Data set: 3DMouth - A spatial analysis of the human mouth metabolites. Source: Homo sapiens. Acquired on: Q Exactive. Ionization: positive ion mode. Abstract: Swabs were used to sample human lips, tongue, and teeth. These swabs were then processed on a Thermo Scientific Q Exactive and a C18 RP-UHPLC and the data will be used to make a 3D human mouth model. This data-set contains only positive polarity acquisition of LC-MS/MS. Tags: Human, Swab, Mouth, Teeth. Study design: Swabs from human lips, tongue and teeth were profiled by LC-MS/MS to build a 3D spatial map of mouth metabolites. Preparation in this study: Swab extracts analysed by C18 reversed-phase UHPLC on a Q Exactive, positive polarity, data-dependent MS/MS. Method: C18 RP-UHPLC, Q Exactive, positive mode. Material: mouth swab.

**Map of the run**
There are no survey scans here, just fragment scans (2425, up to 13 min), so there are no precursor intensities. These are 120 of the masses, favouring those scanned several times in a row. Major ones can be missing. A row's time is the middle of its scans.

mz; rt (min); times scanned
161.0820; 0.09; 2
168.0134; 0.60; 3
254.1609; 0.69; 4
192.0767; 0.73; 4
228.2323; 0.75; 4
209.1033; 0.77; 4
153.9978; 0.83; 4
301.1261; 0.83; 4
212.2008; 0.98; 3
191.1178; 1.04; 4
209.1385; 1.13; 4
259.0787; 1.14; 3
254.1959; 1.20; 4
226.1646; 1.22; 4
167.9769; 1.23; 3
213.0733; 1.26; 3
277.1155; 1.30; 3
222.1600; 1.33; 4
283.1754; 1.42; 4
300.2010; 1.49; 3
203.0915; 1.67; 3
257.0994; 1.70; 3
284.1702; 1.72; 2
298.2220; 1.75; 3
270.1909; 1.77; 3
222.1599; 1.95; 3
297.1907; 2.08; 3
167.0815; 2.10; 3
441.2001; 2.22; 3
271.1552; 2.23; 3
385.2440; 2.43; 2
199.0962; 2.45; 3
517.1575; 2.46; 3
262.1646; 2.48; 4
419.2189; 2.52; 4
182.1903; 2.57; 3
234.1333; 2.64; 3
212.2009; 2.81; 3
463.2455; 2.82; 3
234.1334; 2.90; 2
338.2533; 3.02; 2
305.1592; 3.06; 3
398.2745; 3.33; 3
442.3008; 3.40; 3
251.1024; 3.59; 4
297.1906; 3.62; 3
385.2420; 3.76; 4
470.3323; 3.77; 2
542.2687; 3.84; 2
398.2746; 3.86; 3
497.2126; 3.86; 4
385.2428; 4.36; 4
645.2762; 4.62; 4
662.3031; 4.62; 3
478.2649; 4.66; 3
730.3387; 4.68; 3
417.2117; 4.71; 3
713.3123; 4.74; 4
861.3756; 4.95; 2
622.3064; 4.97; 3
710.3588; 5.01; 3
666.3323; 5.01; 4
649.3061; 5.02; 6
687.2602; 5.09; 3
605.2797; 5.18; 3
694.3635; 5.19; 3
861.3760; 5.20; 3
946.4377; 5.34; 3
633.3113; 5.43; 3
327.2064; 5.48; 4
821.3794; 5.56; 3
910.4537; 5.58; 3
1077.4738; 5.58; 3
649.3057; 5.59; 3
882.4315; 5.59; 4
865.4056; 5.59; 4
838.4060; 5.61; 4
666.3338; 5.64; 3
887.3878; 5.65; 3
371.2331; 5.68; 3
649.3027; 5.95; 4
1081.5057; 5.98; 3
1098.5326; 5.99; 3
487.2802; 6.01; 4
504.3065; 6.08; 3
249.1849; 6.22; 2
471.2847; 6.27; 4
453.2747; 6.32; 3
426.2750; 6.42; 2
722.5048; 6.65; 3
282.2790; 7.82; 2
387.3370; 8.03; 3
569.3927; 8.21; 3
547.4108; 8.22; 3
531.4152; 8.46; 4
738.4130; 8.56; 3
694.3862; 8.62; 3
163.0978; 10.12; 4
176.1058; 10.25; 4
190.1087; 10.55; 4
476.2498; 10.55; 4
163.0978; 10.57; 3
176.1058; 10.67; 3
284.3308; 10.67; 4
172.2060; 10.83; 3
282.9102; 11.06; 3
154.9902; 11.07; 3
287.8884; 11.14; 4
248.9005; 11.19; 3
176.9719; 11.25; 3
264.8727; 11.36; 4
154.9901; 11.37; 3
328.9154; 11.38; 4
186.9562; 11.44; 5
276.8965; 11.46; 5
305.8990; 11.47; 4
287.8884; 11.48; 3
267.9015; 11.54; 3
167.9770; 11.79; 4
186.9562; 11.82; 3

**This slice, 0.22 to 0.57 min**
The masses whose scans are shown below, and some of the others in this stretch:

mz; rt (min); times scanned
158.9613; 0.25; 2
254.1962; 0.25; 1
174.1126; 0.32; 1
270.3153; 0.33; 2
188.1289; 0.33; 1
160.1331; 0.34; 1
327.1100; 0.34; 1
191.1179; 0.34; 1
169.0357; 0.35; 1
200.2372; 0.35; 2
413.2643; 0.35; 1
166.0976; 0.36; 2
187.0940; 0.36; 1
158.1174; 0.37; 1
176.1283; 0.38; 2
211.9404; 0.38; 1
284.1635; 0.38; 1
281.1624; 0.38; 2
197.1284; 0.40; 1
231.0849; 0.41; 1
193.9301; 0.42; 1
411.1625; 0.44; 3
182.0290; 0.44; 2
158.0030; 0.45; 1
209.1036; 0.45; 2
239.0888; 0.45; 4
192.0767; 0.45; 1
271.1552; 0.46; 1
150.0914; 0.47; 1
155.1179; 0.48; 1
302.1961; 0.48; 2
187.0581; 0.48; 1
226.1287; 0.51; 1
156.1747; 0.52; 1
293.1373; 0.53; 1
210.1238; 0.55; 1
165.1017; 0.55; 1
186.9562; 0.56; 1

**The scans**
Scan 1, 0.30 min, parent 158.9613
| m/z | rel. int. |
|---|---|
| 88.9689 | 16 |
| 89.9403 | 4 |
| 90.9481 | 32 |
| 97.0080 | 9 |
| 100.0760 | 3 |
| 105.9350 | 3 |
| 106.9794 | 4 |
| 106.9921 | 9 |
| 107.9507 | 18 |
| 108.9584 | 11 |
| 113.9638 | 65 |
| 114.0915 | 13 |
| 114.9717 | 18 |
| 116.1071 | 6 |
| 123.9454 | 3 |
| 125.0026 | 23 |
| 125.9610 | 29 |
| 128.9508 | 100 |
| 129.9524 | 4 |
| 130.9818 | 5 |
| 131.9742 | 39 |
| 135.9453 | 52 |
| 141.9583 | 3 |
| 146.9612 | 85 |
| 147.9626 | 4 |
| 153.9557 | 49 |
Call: Reads as inorganic or metal-containing ion.

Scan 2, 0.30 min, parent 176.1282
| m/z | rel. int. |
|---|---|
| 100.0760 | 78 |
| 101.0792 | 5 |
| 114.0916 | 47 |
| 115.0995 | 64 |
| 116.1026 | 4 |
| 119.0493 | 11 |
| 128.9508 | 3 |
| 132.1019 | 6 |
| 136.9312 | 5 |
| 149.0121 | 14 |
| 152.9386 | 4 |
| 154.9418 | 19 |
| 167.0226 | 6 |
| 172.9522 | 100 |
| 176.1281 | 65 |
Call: The ion is C8H18NO3+.
Peak assignments:
176.1281 = C8H18NO3+ precursor
132.1019 = C6H14NO2+ (loss of C2H4O)
114.0916 = C6H12NO+ (loss of C2H6O2)
100.0760 = C5H10NO+ (loss of C3H8O2)

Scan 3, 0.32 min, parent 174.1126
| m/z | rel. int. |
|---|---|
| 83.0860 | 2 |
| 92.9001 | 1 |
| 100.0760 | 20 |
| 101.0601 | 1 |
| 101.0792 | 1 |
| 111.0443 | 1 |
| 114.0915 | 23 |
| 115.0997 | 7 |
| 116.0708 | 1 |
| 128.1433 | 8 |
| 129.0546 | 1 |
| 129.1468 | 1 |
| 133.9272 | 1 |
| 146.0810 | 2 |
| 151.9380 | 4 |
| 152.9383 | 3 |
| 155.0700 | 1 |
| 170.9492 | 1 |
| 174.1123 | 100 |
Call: Likely formula C8H15NO3 ([M+H]+, ion C8H16NO3+).
Peak assignments:
174.1123 = C8H16NO3+ precursor
146.0810 = C6H12NO3+ (loss of C2H4)
129.0546 = C6H9O3+ (loss of C2H7N)
114.0915 = C6H12NO+ (loss of C2H4O2)
111.0443 = C6H7O2+
100.0760 = C5H10NO+ (loss of C3H6O2)
83.0860 = C6H11+ (loss of C2H5NO3)

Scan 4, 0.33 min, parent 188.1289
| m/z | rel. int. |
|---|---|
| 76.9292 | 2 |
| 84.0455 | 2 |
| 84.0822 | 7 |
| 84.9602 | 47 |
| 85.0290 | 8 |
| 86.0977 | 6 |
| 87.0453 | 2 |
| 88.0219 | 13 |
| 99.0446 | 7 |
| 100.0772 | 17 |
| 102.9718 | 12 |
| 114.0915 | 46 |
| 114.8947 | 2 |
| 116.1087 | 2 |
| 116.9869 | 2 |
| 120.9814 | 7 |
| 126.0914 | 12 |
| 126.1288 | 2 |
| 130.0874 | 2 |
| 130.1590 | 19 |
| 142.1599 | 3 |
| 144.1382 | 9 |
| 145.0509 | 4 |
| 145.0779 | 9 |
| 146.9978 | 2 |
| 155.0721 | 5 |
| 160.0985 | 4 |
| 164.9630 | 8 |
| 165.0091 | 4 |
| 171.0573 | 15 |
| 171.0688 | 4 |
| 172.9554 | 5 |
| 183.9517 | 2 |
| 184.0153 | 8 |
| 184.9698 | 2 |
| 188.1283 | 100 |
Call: Best ion formula, uncertain: C9H18NO3+.

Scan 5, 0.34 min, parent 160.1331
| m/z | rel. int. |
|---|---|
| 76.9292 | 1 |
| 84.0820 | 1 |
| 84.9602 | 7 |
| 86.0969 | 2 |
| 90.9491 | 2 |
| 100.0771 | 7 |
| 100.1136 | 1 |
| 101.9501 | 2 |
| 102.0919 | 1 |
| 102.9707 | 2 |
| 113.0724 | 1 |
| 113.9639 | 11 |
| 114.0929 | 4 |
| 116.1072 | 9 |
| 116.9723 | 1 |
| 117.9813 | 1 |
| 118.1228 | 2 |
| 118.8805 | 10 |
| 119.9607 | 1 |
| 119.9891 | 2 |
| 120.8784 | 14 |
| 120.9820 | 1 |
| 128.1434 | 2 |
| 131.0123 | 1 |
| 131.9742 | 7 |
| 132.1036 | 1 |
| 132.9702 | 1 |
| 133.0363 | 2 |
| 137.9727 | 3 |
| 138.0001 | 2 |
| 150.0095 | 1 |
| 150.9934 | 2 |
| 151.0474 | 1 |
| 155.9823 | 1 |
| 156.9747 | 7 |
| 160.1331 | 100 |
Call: The ion is C8H18NO2+.

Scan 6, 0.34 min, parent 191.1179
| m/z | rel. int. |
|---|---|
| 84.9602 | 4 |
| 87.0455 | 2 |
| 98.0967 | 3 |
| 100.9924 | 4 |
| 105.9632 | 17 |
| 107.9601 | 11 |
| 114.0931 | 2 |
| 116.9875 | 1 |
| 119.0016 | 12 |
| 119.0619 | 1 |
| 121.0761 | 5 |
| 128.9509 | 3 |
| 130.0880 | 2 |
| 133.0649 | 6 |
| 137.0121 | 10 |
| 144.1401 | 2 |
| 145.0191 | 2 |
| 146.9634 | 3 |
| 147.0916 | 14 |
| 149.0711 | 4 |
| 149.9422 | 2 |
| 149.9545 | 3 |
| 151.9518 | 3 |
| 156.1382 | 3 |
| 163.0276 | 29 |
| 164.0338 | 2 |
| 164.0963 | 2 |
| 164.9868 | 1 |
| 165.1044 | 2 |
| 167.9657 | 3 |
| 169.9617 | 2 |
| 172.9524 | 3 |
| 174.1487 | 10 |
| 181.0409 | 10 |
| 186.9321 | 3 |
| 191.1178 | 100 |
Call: Best ion formula, uncertain: C11H15N2O+.

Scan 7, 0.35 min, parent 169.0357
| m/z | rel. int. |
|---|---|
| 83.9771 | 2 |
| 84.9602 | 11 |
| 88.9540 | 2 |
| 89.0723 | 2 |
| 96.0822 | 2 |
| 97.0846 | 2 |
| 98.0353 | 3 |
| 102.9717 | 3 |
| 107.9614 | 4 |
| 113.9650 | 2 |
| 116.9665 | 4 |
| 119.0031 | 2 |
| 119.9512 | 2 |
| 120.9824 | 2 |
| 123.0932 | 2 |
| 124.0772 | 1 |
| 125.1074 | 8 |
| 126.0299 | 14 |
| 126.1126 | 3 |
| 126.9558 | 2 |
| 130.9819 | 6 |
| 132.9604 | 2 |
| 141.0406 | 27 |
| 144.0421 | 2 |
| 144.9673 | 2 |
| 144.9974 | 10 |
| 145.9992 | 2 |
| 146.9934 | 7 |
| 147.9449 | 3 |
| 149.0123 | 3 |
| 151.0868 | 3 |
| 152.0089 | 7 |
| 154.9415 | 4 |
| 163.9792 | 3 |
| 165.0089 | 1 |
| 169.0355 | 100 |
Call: Tentatively Uric acid, O=c1[nH]c(=O)c2[nH]c(O)nc2[nH]1 (C5H4N4O3, [M+H]+).

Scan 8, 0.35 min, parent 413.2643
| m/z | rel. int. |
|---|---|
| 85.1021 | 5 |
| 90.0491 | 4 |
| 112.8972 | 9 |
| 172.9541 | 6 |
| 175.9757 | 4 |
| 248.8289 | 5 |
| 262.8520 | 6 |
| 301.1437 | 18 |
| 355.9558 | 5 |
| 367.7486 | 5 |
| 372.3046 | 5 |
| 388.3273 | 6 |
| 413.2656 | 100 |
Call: The ion is C24H38NaO4+. A better scan would help confirm this.

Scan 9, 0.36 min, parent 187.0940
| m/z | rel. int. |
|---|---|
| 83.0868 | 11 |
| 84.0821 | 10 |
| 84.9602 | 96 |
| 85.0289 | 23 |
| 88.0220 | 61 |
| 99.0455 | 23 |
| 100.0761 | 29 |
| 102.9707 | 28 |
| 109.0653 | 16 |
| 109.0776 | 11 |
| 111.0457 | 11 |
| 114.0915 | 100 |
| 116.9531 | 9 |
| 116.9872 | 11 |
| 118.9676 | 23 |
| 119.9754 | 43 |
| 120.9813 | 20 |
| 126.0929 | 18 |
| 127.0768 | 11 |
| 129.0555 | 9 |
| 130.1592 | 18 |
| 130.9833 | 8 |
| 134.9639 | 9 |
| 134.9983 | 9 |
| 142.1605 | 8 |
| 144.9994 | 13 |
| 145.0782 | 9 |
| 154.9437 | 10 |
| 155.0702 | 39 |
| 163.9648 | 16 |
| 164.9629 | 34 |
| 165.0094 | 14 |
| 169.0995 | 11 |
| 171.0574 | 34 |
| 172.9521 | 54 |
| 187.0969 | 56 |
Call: Reads as inorganic or metal-containing ion. A better scan would help confirm this.

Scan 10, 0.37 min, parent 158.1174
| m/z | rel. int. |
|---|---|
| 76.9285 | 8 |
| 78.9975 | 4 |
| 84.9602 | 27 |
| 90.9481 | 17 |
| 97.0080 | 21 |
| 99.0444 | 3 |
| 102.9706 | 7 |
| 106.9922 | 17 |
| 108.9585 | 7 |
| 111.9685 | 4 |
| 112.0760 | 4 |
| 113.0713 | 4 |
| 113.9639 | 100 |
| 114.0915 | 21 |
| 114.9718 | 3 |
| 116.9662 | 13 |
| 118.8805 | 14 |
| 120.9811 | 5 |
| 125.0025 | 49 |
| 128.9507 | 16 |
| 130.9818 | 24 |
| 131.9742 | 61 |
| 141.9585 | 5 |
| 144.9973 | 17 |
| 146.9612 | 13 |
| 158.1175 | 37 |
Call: The ion is C8H16NO2+. A better scan would help confirm this. Much of the strong signal is not assigned to this ion.

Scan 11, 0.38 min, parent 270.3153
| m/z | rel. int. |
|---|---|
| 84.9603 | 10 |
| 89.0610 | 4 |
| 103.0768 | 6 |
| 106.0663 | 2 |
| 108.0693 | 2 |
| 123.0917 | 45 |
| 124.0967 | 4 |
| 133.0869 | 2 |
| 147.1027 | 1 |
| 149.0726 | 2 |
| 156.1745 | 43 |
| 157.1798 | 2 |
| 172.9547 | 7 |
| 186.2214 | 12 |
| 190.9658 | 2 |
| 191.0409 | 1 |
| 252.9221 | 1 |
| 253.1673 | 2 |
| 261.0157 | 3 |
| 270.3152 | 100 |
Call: Best ion formula, uncertain: C18H40N+.

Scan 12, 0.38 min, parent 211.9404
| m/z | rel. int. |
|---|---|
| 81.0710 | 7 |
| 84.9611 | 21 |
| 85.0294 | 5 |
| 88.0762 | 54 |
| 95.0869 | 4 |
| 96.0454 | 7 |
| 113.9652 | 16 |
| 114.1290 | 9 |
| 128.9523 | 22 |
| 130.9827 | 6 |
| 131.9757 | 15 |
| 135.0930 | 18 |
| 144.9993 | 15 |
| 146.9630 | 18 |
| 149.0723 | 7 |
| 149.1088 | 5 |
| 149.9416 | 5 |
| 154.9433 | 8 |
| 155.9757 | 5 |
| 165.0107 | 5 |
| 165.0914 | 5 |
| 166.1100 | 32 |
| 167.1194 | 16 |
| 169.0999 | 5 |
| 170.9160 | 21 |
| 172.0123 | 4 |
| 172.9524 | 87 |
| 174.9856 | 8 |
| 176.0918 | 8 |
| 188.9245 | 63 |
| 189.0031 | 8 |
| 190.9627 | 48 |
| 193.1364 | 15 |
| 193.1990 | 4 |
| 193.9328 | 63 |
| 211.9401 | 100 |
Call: Likely iron adduct ion: FeC3H7NO4Cl+.

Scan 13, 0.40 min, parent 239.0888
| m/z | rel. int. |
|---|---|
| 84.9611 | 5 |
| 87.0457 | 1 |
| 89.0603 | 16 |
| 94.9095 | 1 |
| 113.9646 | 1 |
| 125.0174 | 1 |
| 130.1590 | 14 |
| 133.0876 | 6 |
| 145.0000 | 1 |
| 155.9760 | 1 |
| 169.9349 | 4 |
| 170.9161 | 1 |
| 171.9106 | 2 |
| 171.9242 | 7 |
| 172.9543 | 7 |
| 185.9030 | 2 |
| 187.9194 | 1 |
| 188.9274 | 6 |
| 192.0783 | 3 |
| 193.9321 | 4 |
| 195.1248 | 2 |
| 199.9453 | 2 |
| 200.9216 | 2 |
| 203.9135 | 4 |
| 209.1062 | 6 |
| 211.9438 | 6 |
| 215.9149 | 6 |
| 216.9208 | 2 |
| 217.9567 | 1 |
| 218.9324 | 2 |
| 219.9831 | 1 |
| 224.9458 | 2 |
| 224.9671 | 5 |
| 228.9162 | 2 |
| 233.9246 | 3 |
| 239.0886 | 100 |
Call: Low-mass fragments fit 89.0603 C4H9O2+, 87.0457 C4H7O2+.

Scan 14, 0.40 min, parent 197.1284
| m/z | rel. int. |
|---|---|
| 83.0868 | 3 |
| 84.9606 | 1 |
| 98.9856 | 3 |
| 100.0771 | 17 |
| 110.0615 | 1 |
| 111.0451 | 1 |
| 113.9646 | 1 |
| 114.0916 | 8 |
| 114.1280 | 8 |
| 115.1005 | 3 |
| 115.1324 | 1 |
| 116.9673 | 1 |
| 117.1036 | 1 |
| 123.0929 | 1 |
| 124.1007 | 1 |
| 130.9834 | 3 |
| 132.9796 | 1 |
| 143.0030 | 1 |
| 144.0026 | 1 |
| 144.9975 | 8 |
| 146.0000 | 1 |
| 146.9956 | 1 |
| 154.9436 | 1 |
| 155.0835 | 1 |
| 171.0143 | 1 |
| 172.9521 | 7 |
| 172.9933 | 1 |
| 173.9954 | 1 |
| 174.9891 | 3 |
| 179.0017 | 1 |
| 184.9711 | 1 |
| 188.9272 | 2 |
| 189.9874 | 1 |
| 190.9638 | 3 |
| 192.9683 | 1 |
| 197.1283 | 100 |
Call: Best ion formula, uncertain: C10H17N2O2+.
Peak assignments:
197.1283 = C10H17N2O2+ precursor
123.0929 = C7H11N2+ (loss of C3H6O2)
114.1280 = C7H16N+ (loss of C3HNO2)
114.0916 = C6H12NO+ (loss of C4H5NO)
111.0451 = C6H7O2+ (loss of C4H10N2)
100.0771 = C5H10NO+ (loss of C5H7NO)
83.0868 = C6H11+

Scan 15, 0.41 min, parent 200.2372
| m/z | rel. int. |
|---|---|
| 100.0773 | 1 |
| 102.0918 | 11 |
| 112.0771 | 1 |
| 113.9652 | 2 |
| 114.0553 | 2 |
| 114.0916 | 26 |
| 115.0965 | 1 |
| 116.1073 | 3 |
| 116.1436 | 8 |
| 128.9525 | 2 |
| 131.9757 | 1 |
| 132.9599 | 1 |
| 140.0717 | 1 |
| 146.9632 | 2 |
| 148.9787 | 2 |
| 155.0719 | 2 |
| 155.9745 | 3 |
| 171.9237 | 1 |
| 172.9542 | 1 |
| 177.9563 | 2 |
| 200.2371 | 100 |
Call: Best ion formula, uncertain: C13H30N+.

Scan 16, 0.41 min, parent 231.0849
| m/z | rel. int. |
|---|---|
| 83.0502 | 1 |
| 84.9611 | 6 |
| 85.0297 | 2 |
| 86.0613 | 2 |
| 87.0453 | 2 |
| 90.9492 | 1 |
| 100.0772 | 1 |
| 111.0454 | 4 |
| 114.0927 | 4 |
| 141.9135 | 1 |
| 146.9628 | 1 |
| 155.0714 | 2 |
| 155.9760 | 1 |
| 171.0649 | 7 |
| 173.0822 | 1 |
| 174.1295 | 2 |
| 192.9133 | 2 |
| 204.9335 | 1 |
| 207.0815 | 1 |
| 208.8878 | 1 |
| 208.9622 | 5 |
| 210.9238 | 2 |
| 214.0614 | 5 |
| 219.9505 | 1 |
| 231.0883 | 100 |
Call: Best ion formula, uncertain: C9H12N4NaO2+. Another ion of the same compound would help confirm this.
Peak assignments:
231.0883 = C9H12N4NaO2+ precursor
214.0614 = C9H9N3NaO2+ (loss of NH3)
171.0649 = C7H8N4Na+ (loss of C2H4O2)
114.0927 = C6H12NO+
111.0454 = C6H7O2+
100.0772 = C5H10NO+
87.0453 = C4H7O2+
86.0613 = C4H8NO+
85.0297 = C4H5O2+
83.0502 = C5H7O+

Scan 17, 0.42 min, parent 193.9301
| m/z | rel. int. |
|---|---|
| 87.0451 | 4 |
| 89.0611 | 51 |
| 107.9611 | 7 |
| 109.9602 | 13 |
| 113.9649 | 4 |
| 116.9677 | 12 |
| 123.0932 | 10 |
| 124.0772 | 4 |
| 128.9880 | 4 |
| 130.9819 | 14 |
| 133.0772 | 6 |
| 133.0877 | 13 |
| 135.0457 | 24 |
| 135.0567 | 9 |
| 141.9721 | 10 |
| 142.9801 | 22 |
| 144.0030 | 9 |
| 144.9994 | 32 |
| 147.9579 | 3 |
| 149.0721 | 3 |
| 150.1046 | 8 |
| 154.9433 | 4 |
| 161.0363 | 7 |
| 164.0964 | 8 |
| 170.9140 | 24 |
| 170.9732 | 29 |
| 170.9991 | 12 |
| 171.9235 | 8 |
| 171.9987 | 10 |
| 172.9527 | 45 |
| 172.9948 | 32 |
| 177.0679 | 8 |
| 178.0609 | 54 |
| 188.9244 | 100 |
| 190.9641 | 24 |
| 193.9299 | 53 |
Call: Likely iron adduct ion: FeC3H5NO3Cl+.

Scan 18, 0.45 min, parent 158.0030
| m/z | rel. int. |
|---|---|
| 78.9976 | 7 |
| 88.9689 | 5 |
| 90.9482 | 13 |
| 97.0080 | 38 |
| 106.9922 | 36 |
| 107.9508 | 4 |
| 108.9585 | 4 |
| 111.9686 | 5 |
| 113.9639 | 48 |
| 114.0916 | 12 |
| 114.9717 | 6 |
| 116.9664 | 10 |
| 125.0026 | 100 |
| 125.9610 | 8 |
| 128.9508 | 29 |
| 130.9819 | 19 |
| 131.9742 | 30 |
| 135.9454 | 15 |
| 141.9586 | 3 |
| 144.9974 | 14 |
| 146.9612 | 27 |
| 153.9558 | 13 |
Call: Reads as inorganic or metal-containing ion.

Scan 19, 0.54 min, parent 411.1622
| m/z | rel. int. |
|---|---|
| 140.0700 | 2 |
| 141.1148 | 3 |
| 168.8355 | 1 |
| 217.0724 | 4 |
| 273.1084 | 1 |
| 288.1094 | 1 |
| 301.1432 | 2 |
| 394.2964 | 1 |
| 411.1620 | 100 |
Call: The ion is C18H28NaO9+. Another ion of the same compound would help confirm this.

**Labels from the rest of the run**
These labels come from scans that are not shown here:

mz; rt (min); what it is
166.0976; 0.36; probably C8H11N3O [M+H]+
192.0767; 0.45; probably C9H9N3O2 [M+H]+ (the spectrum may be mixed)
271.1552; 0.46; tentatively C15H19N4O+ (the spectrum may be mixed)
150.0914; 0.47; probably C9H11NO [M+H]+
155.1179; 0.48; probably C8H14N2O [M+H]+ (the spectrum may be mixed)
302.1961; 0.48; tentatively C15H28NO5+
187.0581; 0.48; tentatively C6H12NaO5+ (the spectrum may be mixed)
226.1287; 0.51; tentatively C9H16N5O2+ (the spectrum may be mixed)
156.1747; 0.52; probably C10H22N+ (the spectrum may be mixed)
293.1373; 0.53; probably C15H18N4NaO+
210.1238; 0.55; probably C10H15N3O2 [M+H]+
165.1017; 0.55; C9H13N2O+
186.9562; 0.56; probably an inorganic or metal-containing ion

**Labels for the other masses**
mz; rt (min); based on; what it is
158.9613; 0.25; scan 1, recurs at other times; probably an inorganic or metal-containing ion (perhaps background, or a peak's tail)
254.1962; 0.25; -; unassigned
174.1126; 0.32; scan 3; probably C8H15NO3 [M+H]+
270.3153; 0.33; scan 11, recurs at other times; tentatively C18H40N+ (perhaps background, or a peak's tail)
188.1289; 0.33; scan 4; tentatively C9H18NO3+
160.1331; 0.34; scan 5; probably C8H18NO2+
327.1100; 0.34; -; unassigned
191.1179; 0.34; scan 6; tentatively C11H15N2O+
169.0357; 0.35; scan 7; tentatively Uric acid, C5H4N4O3 [M+H]+
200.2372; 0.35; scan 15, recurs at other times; tentatively C13H30N+ (perhaps background, or a peak's tail)
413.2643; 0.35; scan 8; probably C24H38NaO4+
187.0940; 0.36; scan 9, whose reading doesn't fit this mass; unassigned
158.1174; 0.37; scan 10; probably C8H16NO2+ (the spectrum may be mixed)
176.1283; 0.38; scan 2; C8H18NO3+
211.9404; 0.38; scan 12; probably an iron adduct ion
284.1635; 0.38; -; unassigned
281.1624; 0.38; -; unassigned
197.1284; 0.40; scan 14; tentatively C10H17N2O2+
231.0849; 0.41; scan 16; tentatively C9H12N4NaO2+
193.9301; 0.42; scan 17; probably an iron adduct ion
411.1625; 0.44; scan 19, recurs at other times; probably C18H28NaO9+ (perhaps background, or a peak's tail)
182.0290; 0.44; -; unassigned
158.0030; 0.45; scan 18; probably an inorganic or metal-containing ion
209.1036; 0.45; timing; probably [M+NH4]+ of the molecule that gives 192.0767 (C9H9N3O2)
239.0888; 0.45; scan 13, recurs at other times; unassigned (perhaps background, or a peak's tail)

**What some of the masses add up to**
- At 0.45 min, 2 masses probably come from one molecule, C9H9N3O2: 192.0767 [M+H]+ and 209.1036 [M+NH4]+.